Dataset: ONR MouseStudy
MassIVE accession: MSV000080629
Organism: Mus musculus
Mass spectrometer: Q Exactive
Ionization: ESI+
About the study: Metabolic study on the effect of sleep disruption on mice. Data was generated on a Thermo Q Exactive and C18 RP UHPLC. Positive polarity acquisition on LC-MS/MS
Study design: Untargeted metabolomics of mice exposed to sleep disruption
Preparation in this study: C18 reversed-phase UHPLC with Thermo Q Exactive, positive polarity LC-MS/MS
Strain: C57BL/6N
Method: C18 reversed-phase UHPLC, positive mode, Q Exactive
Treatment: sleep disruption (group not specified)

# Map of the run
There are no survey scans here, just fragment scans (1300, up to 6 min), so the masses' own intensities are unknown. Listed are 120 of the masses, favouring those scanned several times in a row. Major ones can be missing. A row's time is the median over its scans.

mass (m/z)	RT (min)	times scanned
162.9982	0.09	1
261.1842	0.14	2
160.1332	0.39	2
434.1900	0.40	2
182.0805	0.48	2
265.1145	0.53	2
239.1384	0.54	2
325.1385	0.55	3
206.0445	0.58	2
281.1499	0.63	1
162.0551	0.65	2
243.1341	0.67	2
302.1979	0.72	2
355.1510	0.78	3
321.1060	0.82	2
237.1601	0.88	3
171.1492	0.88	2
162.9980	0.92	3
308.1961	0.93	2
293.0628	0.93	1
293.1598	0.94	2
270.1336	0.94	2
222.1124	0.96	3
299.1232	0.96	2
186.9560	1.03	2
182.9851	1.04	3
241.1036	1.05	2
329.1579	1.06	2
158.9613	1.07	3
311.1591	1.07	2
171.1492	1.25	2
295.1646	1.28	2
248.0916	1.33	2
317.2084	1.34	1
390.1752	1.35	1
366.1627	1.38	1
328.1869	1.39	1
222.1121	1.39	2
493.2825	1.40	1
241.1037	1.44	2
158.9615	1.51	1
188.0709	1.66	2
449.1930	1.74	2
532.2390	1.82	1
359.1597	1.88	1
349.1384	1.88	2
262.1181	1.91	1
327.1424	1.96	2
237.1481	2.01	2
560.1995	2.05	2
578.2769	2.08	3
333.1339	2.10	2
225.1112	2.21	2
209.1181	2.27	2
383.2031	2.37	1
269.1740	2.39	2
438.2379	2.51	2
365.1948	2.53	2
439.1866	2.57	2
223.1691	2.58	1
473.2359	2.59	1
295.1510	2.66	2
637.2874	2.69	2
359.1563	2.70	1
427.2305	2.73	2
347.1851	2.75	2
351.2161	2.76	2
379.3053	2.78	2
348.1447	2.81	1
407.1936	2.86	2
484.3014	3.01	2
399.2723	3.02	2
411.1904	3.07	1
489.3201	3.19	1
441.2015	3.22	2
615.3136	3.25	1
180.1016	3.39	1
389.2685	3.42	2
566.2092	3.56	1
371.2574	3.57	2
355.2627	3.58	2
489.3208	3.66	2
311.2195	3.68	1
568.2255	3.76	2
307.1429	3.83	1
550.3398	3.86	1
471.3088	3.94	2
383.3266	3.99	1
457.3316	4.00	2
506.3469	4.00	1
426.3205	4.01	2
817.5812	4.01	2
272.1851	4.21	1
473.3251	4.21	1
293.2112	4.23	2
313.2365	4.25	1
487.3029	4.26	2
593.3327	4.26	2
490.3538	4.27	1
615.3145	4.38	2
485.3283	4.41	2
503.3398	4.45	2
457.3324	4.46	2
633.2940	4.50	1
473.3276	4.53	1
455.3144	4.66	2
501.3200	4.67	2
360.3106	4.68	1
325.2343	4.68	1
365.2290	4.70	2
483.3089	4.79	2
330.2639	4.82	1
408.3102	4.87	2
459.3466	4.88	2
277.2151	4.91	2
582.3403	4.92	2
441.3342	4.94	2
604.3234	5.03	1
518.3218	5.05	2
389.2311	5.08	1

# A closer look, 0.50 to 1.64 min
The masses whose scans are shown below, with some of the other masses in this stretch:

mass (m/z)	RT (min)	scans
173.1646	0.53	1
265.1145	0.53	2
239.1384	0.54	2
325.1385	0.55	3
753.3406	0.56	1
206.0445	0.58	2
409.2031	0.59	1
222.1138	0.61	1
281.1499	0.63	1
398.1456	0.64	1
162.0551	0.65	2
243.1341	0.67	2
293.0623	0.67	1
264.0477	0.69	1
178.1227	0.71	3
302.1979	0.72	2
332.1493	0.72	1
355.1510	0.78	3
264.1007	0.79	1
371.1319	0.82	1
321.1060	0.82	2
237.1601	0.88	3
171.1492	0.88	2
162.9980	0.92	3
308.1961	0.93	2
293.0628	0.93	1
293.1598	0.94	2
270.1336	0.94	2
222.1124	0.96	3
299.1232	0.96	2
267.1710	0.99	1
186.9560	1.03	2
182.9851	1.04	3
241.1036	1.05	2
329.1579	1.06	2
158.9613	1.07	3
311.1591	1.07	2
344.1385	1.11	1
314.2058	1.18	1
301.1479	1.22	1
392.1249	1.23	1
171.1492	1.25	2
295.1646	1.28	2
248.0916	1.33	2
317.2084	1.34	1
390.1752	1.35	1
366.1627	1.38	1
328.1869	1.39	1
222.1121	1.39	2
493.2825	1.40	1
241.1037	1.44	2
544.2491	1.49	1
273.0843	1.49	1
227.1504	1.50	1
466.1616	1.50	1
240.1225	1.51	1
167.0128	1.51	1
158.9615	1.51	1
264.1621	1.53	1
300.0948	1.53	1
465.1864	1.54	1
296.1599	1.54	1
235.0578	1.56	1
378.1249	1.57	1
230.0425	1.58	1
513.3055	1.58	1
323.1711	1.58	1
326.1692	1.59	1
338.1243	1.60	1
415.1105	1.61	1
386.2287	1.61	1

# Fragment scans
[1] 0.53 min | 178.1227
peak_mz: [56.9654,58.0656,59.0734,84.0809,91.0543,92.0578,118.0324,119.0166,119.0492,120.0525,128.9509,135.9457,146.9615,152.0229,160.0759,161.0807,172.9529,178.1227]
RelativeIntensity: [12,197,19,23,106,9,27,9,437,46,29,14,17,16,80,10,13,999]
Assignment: Composition C11H16NO+; not identified further. This scan alone may not settle the call.
Ranked candidates for C11H16NO [M]+:
- (2-formylphenyl)methyl-trimethylazanium, C[N+](C)(C)Cc1ccccc1C=O (36%)
- trimethyl(phenacyl)azanium, C[N+](C)(C)CC(=O)c1ccccc1 (21%)
- other (43%)
Assigned peaks:
- 58.0656 C3H8N+
- 84.0809 C5H10N+ (loss of C6H6O)
- 91.0543 C7H7+ (loss of C4H9NO)
- 119.0492 C8H7O+ (loss of C3H9N)
- 178.1227 C11H16NO+ (precursor)

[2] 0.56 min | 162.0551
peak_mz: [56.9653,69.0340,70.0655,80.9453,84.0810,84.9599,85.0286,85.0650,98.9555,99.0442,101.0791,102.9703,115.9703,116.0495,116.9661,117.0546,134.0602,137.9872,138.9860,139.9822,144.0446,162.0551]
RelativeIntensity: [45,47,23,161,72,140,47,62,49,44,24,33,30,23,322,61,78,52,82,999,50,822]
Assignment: Composition C9H8NO2+; not identified further. Possibly formed in the source. Much of the strong signal is not assigned to this ion.

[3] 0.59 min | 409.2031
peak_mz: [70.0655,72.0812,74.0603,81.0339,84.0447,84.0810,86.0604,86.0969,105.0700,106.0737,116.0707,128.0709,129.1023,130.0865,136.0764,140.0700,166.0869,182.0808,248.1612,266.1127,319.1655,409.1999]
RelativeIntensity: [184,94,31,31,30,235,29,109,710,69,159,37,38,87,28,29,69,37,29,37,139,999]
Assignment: Low-mass fragments fit 166.0869 C9H12NO2+, 130.0865 C6H12NO2+, 128.0709 C6H10NO2+, 116.0707 C5H10NO2+, 105.0700 C8H9+, 86.0969 C5H12N+, 84.0810 C5H10N+, 72.0812 C4H10N+, 70.0655 C4H8N+. Commonly read as 86.0969 (leucine or isoleucine immonium), 84.0810 (lysine or pipecolate immonium), 70.0655 (proline immonium), though other structures fit.

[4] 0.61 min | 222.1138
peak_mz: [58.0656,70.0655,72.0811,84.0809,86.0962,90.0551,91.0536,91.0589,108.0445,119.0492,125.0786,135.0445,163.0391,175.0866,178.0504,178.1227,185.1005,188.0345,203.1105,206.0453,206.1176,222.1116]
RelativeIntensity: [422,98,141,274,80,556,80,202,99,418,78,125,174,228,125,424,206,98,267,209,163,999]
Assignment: Low-mass fragments fit 108.0445 C6H6NO+, 91.0536 C7H7+, 90.0551 C3H8NO2+, 86.0962 C5H12N+, 84.0809 C5H10N+, 72.0811 C4H10N+, 70.0655 C4H8N+, 58.0656 C3H8N+. Commonly read as 84.0809 (lysine or pipecolate immonium), 70.0655 (proline immonium), though other structures fit.

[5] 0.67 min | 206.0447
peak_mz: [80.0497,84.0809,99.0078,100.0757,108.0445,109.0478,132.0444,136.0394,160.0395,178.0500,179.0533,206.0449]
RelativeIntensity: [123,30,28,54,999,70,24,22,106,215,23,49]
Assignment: Composition C10H8NO4+; not identified further.
Assigned peaks:
- 108.0445 C6H6NO+ (loss of C4H2O3)
- 160.0395 C9H6NO2+ (loss of CH2O2)
- 178.0500 C9H8NO3+ (loss of CO)
- 206.0449 C10H8NO4+ (precursor)

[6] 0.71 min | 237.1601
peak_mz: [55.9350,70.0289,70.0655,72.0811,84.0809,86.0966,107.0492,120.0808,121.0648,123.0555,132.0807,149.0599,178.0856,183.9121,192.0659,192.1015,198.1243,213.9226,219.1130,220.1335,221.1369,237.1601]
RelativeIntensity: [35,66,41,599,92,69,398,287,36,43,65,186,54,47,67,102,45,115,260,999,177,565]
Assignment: [M+H]+ of C13H20N2O2; best candidate, uncertain: N-(4-aminobutyl)-3-(4-hydroxyphenyl)propanimidic acid, NCCCCNC(=O)CCc1ccc(O)cc1.
Ranked candidates for C13H20N2O2 [M+H]+:
- N-(4-aminobutyl)-3-(4-hydroxyphenyl)propanimidic acid, NCCCCNC(=O)CCc1ccc(O)cc1 (62%)
- N-(4-aminobutyl)-3-(2-hydroxyphenyl)propanamide, NCCCCNC(=O)CCc1ccccc1O (5%)
- other (33%)
Assigned peaks:
- 70.0289 C3H4NO+
- 70.0655 C4H8N+
- 72.0811 C4H10N+
- 84.0809 C5H10N+
- 86.0966 C5H12N+
- 107.0492 C7H7O+
- 120.0808 C8H10N+
- 123.0555 C6H7N2O+
- 132.0807 C9H10N+
- 149.0599 C9H9O2+ (loss of C4H12N2)
- 178.0856 C10H12NO2+ (loss of C3H9N)
- 192.1015 C11H14NO2+ (loss of C2H7N)
- 220.1335 C13H18NO2+ (loss of NH3)
- 237.1601 C13H21N2O2+ (precursor)

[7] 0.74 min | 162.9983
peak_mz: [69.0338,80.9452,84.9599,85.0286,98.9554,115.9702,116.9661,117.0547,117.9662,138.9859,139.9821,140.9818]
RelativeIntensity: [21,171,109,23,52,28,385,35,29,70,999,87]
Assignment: Likely inorganic or metal-containing ion.

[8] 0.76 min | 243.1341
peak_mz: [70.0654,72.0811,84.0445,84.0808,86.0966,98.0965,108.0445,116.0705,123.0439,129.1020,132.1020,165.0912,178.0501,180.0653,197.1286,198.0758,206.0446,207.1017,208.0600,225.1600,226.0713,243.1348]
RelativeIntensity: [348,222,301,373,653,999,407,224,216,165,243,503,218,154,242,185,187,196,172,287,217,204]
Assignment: Ion C11H19N2O4+, likely [M+H]+ of C11H18N2O4; structure open. Likely class: Carboxylic acids and derivatives.
Assigned peaks:
- 70.0654 C4H8N+
- 72.0811 C4H10N+
- 84.0445 C4H6NO+
- 84.0808 C5H10N+
- 86.0966 C5H12N+
- 98.0965 C6H12N+
- 108.0445 C6H6NO+
- 116.0705 C5H10NO2+
- 123.0439 C7H7O2+
- 129.1020 C6H13N2O+
- 132.1020 C6H14NO2+
- 165.0912 C10H13O2+ (loss of CH6N2O2)
- 180.0653 C9H10NO3+
- 197.1286 C10H17N2O2+ (loss of CH2O2)
- 198.0758 C9H12NO4+ (loss of C2H7N)
- 243.1348 C11H19N2O4+ (precursor)

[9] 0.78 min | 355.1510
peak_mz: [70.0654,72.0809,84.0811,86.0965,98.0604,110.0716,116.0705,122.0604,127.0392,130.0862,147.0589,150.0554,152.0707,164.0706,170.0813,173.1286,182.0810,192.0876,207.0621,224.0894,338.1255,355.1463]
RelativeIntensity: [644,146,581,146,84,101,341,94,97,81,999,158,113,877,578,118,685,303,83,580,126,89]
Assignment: Best ion formula, uncertain: C16H23N2O7+. This scan alone may not settle the call.
Assigned peaks:
- 70.0654 C4H8N+
- 72.0809 C4H10N+
- 84.0811 C5H10N+
- 86.0965 C5H12N+
- 98.0604 C5H8NO+
- 116.0705 C5H10NO2+
- 122.0604 C7H8NO+
- 127.0392 C6H7O3+
- 130.0862 C6H12NO2+
- 150.0554 C8H8NO2+
- 152.0707 C8H10NO2+
- 164.0706 C9H10NO2+
- 170.0813 C8H12NO3+
- 173.1286 C8H17N2O2+
- 182.0810 C9H12NO3+
- 192.0876 C7H14NO5+
- 207.0621 C6H11N2O6+
- 355.1463 C16H23N2O7+ (precursor)

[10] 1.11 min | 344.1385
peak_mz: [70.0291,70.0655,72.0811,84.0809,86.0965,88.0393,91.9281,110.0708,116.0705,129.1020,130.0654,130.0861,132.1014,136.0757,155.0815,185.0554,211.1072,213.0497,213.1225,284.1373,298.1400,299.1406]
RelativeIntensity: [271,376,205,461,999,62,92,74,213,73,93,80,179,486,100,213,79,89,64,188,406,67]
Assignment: Low-mass fragments fit 136.0757 C8H10NO+, 130.0654 C9H8N+, 116.0705 C5H10NO2+, 110.0708 C5H8N3+, 88.0393 C3H6NO2+, 86.0965 C5H12N+, 84.0809 C5H10N+, 72.0811 C4H10N+, 70.0655 C4H8N+, 70.0291 C3H4NO+. Commonly read as 136.0757 (tyrosine immonium), 86.0965 (leucine or isoleucine immonium), 84.0809 (lysine or pipecolate immonium), though other structures fit. Tentative formulas, best first: C13H22N5O4S+, score 0.10.

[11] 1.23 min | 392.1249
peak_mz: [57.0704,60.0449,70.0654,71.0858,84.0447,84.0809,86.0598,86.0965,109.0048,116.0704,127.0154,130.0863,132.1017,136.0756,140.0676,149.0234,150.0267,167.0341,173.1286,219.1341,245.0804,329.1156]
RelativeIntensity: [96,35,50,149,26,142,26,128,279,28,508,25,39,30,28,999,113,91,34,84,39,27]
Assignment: Low-mass fragments fit 86.0965 C5H12N+, 84.0809 C5H10N+, 71.0858 C5H11+, 57.0704 C4H9+.

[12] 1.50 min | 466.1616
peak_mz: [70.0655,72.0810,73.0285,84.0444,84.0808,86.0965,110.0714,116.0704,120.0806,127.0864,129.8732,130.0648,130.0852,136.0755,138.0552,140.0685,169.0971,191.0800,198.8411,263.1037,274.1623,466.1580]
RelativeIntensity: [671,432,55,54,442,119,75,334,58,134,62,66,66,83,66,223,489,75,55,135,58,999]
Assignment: Low-mass fragments fit 138.0552 C7H8NO2+, 130.0648 C9H8N+, 120.0806 C8H10N+, 116.0704 C5H10NO2+, 86.0965 C5H12N+, 84.0808 C5H10N+, 84.0444 C4H6NO+, 73.0285 C3H5O2+, 72.0810 C4H10N+, 70.0655 C4H8N+. Commonly read as 86.0965 (leucine or isoleucine immonium), 84.0808 (lysine or pipecolate immonium), 70.0655 (proline immonium), though other structures fit.

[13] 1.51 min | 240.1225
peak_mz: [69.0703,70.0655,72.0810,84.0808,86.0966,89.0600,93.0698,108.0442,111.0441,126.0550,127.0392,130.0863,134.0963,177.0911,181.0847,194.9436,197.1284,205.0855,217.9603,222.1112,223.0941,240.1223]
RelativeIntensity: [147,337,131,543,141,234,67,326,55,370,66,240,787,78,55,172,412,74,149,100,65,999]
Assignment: Composition C12H18NO4+; not identified further. This scan alone may not settle the call.
Ranked candidates for C12H17NO4 [M+H]+:
- CCc1c(O)c(=O)ccn1CCCCC(=O)O (in silico) (16%)
- other (84%)
Assigned peaks:
- 69.0703 C5H9+
- 70.0655 C4H8N+
- 72.0810 C4H10N+
- 84.0808 C5H10N+
- 86.0966 C5H12N+
- 89.0600 C4H9O2+
- 93.0698 C7H9+
- 108.0442 C6H6NO+
- 111.0441 C6H7O2+
- 126.0550 C6H8NO2+
- 127.0392 C6H7O3+
- 130.0863 C6H12NO2+
- 134.0963 C9H12N+
- 177.0911 C11H13O2+ (loss of CH5NO2)
- 205.0855 C12H13O3+ (loss of H2O + NH3)
- 222.1112 C12H16NO3+ (loss of H2O)
- 240.1223 C12H18NO4+ (precursor)

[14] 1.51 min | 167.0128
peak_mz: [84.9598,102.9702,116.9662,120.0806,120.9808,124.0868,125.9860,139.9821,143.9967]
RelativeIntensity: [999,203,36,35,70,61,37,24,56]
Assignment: Reads as calcium adduct ion (CaC5H7N2O2+).

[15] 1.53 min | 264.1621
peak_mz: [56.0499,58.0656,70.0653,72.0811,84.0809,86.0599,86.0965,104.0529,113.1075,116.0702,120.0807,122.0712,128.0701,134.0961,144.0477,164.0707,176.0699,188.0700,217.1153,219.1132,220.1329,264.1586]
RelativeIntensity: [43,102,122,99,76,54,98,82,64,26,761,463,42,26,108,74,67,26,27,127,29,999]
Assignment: Low-mass fragments fit 86.0965 C5H12N+, 86.0599 C4H8NO+, 84.0809 C5H10N+, 72.0811 C4H10N+, 70.0653 C4H8N+, 58.0656 C3H8N+, 56.0499 C3H6N+. Commonly read as 70.0653 (proline immonium), though other structures fit.

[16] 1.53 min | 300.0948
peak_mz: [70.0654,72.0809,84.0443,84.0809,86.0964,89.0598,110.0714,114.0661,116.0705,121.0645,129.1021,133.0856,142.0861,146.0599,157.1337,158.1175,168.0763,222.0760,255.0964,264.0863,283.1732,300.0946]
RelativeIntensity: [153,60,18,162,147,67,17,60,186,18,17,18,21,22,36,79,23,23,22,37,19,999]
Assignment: Low-mass fragments fit 168.0763 C7H10N3O2+, 116.0705 C5H10NO2+, 89.0598 C4H9O2+, 86.0964 C5H12N+, 84.0809 C5H10N+, 84.0443 C4H6NO+, 72.0809 C4H10N+, 70.0654 C4H8N+. Commonly read as 89.0598 (polyethylene glycol unit), 86.0964 (leucine or isoleucine immonium), 84.0809 (lysine or pipecolate immonium), though other structures fit. Tentative formulas, best first: C10H14N5O6+, score 0.11.

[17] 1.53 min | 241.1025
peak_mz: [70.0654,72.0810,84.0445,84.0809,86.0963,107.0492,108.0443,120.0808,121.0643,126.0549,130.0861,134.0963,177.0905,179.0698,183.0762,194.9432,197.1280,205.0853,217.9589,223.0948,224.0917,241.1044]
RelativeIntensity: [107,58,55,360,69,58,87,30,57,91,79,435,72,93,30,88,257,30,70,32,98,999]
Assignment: Low-mass fragments fit 120.0808 C8H10N+, 107.0492 C7H7O+, 84.0809 C5H10N+, 84.0445 C4H6NO+, 72.0810 C4H10N+, 70.0654 C4H8N+. Commonly read as 84.0809 (lysine or pipecolate immonium), 70.0654 (proline immonium), though other structures fit.

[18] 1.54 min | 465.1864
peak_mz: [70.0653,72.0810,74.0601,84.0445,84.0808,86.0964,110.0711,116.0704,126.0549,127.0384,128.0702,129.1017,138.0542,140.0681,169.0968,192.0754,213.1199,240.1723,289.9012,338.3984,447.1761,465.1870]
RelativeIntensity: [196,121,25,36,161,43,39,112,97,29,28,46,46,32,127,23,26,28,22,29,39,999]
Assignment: Precursor loses H2O to 447.1761. Low-mass fragments fit 116.0704 C5H10NO2+, 110.0711 C5H8N3+, 86.0964 C5H12N+, 84.0808 C5H10N+, 84.0445 C4H6NO+, 74.0601 C3H8NO+, 72.0810 C4H10N+, 70.0653 C4H8N+. Commonly read as 110.0711 (histidine immonium), 86.0964 (leucine or isoleucine immonium), 84.0808 (lysine or pipecolate immonium), though other structures fit.

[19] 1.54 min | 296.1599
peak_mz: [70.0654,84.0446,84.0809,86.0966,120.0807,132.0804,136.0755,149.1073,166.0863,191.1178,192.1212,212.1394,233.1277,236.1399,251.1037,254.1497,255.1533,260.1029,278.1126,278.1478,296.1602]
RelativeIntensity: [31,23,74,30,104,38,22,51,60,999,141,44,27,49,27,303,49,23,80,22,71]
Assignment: Best ion formula, uncertain: C14H22N3O4+.
Ranked candidates for C14H18N2O4 [M+NH4]+:
- 2-(2-acetamidopropanoylamino)-3-phenylpropanoic acid, CC(=O)NC(C)C(=O)NC(Cc1ccccc1)C(=O)O (15%)
- other (85%)
Assigned peaks:
- 84.0809 C5H10N+
- 120.0807 C8H10N+
- 149.1073 C9H13N2+
- 166.0863 C9H12NO2+
- 191.1178 C11H15N2O+
- 212.1394 C10H18N3O2+ (loss of C4H4O2)
- 236.1399 C12H18N3O2+ (loss of C2H4O2)
- 254.1497 C12H20N3O3+ (loss of C2H2O)
- 296.1602 C14H22N3O4+ (precursor)

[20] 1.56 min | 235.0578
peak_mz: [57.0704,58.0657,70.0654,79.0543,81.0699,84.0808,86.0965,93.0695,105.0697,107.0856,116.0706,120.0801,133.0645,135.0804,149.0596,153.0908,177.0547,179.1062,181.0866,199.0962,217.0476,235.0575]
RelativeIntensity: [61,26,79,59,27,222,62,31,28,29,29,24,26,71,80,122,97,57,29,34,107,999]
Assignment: Precursor loses H2O to 217.0476. Low-mass fragments fit 116.0706 C5H10NO2+, 107.0856 C8H11+, 105.0697 C8H9+, 93.0695 C7H9+, 86.0965 C5H12N+, 84.0808 C5H10N+, 81.0699 C6H9+, 79.0543 C6H7+, 70.0654 C4H8N+, 58.0657 C3H8N+, 57.0704 C4H9+. Commonly read as 86.0965 (leucine or isoleucine immonium), 84.0808 (lysine or pipecolate immonium), 70.0654 (proline immonium), though other structures fit.

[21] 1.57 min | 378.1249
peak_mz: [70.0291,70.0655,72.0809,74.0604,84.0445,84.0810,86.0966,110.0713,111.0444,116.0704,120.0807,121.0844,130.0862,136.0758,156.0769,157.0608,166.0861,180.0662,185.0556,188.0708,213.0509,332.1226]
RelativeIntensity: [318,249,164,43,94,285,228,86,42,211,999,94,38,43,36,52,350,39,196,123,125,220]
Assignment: Low-mass fragments fit 157.0608 C6H9N2O3+, 120.0807 C8H10N+, 116.0704 C5H10NO2+, 86.0966 C5H12N+, 84.0810 C5H10N+, 84.0445 C4H6NO+, 72.0809 C4H10N+, 70.0655 C4H8N+, 70.0291 C3H4NO+. Commonly read as 120.0807 (phenylalanine immonium), 86.0966 (leucine or isoleucine immonium), 84.0810 (lysine or pipecolate immonium), though other structures fit. Tentative formulas, best first: C12H20N5O9+, score 0.48.

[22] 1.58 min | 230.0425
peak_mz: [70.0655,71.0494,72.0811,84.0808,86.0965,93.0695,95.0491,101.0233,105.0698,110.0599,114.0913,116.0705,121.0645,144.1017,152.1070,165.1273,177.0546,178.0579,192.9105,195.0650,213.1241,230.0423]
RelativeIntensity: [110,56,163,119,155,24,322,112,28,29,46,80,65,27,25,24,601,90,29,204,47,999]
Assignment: Low-mass fragments fit 116.0705 C5H10NO2+, 101.0233 C4H5O3+, 72.0811 C4H10N+, 71.0494 C4H7O+, 70.0655 C4H8N+. Commonly read as 70.0655 (proline immonium), though other structures fit.

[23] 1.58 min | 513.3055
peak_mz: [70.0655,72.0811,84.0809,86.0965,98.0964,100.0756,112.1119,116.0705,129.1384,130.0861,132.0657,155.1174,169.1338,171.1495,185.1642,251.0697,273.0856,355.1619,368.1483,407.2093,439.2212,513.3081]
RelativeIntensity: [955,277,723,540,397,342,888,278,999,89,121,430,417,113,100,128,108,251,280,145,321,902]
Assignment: Low-mass fragments fit 171.1495 C9H19N2O+, 169.1338 C9H17N2O+, 132.0657 C5H10NO3+, 129.1384 C7H17N2+, 116.0705 C5H10NO2+, 112.1119 C7H14N+, 98.0964 C6H12N+, 86.0965 C5H12N+, 84.0809 C5H10N+, 72.0811 C4H10N+, 70.0655 C4H8N+. Commonly read as 86.0965 (leucine or isoleucine immonium), 84.0809 (lysine or pipecolate immonium), 70.0655 (proline immonium), though other structures fit.

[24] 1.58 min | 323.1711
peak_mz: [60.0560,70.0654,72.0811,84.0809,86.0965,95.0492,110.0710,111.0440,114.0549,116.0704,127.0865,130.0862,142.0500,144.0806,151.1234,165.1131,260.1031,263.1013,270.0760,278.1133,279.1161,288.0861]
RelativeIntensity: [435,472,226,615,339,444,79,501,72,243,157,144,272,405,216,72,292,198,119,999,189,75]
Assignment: Ion C15H23N4O4+, likely [M+H]+ of C15H22N4O4; structure open. This scan alone may not settle the call.
Assigned peaks:
- 70.0654 C4H8N+
- 72.0811 C4H10N+
- 84.0809 C5H10N+
- 86.0965 C5H12N+
- 95.0492 C6H7O+
- 110.0710 C5H8N3+
- 111.0440 C6H7O2+
- 114.0549 C5H8NO2+
- 116.0704 C5H10NO2+
- 127.0865 C6H11N2O+
- 130.0862 C6H12NO2+
- 142.0500 C6H8NO3+
- 144.0806 C10H10N+
- 151.1234 C9H15N2+
- 165.1131 C8H13N4+
- 260.1031 C13H14N3O3+
- 263.1013 C13H15N2O4+ (loss of C2H8N2)
- 278.1133 C13H16N3O4+ (loss of C2H7N)

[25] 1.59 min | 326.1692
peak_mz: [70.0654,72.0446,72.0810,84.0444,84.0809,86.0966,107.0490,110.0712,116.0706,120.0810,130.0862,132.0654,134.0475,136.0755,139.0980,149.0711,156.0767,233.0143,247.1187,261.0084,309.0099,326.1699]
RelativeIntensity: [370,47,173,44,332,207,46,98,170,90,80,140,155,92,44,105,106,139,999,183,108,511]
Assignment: Ion C15H24N3O5+, likely [M+H]+ of C15H23N3O5; structure open. This scan alone may not settle the call.
Assigned peaks:
- 70.0654 C4H8N+
- 72.0446 C3H6NO+
- 72.0810 C4H10N+
- 84.0444 C4H6NO+
- 84.0809 C5H10N+
- 86.0966 C5H12N+
- 107.0490 C7H7O+
- 110.0712 C5H8N3+
- 116.0706 C5H10NO2+
- 120.0810 C8H10N+
- 130.0862 C6H12NO2+
- 132.0654 C5H10NO3+
- 134.0475 C7H6N2O+•
- 136.0755 C8H10NO+
- 149.0711 C8H9N2O+
- 156.0767 C6H10N3O2+
- 326.1699 C15H24N3O5+ (precursor)

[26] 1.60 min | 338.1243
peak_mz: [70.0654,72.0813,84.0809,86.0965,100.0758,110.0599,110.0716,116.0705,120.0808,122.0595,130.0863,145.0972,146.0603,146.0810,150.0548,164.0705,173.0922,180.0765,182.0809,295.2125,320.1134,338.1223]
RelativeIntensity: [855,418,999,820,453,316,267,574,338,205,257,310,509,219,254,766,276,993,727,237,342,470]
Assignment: Ion C16H20NO7+, likely [M+H]+ of C16H19NO7; structure open. This scan alone may not settle the call.
Ranked candidates for C16H19NO7 [M+H]+:
- 1-DL-(Indole-3-acetyl)-myo-inositol, O=C(Cc1c[nH]c2ccccc12)OC1C(O)C(O)C(O)C(O)C1O (20%)
- Iaa-glucose, O=C(Cc1c[nH]c2ccccc12)OC1OC(CO)C(O)C(O)C1O (8%)
- other (72%)
Assigned peaks:
- 70.0654 C4H8N+
- 72.0813 C4H10N+
- 84.0809 C5H10N+
- 86.0965 C5H12N+
- 100.0758 C5H10NO+
- 110.0599 C6H8NO+
- 116.0705 C5H10NO2+
- 120.0808 C8H10N+
- 122.0595 C7H8NO+
- 130.0863 C6H12NO2+
- 146.0603 C9H8NO+
- 146.0810 C6H12NO3+
- 150.0548 C8H8NO2+
- 164.0705 C9H10NO2+
- 182.0809 C9H12NO3+
- 320.1134 C16H18NO6+ (loss of H2O)
- 338.1223 C16H20NO7+ (precursor)

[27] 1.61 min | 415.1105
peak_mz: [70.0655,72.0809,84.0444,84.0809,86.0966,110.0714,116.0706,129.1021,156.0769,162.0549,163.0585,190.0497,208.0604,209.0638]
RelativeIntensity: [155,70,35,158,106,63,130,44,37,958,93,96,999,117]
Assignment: Best ion formula, uncertain: C20H19N2O8+.
Assigned peaks:
- 70.0655 C4H8N+
- 72.0809 C4H10N+
- 84.0809 C5H10N+
- 116.0706 C5H10NO2+
- 162.0549 C9H8NO2+
- 190.0497 C10H8NO3+
- 208.0604 C10H10NO4+

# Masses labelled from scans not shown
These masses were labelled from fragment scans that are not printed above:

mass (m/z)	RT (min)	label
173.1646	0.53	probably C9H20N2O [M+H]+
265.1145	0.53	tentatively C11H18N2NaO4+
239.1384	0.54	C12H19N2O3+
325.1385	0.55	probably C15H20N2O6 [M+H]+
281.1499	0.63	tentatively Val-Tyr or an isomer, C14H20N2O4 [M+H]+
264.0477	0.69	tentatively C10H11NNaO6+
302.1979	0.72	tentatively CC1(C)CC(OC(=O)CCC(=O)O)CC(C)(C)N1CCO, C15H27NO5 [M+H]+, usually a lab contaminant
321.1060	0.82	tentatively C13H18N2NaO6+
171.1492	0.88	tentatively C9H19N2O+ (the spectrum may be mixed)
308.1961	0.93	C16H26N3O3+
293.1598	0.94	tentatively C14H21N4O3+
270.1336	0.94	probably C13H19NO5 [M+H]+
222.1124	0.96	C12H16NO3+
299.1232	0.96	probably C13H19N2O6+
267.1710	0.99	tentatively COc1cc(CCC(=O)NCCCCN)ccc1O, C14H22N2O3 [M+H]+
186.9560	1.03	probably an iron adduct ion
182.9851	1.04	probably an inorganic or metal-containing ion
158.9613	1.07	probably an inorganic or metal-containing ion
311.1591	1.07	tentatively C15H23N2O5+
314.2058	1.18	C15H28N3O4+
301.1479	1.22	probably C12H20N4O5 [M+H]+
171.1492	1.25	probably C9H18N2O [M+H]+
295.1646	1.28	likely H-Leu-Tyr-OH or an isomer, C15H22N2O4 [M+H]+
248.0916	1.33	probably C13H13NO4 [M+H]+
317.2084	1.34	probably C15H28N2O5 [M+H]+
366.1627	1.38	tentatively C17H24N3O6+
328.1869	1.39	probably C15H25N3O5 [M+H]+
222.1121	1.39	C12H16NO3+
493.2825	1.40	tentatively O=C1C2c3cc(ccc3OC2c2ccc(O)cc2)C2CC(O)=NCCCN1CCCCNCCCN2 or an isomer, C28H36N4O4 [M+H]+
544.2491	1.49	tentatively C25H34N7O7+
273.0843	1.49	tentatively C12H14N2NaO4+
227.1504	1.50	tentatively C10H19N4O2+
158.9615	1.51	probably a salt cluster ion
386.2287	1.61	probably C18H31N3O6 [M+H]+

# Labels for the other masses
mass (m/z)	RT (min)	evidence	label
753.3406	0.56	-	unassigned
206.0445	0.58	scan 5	C10H8NO4+
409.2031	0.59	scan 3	unassigned
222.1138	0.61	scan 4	unassigned
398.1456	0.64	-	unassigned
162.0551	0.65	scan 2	probably C9H8NO2+ (the spectrum may be mixed)
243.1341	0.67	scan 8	probably C11H18N2O4 [M+H]+
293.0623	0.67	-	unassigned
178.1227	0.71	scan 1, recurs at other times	probably C11H16NO+ (perhaps background, or a peak's tail)
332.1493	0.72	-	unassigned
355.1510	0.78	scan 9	tentatively C16H23N2O7+
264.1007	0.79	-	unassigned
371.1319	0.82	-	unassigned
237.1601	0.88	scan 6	tentatively N-(4-aminobutyl)-3-(4-hydroxyphenyl)propanimidic acid, C13H20N2O2 [M+H]+
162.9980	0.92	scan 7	probably an inorganic or metal-containing ion
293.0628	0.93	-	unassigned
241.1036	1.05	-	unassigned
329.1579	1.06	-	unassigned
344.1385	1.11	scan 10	unassigned
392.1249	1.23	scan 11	unassigned
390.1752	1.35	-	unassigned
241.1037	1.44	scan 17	unassigned
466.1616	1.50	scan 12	unassigned
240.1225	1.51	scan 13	probably C12H18NO4+
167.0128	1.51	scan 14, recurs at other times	probably a calcium adduct ion (perhaps background, or a peak's tail)
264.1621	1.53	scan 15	unassigned
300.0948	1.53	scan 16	unassigned
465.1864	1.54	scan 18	unassigned
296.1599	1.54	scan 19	tentatively C14H22N3O4+
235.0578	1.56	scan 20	unassigned
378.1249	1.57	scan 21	unassigned
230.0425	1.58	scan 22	unassigned
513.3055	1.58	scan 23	unassigned
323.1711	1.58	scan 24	probably C15H22N4O4 [M+H]+
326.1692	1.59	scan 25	probably C15H23N3O5 [M+H]+
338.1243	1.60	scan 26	probably C16H19NO7 [M+H]+
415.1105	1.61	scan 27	tentatively C20H19N2O8+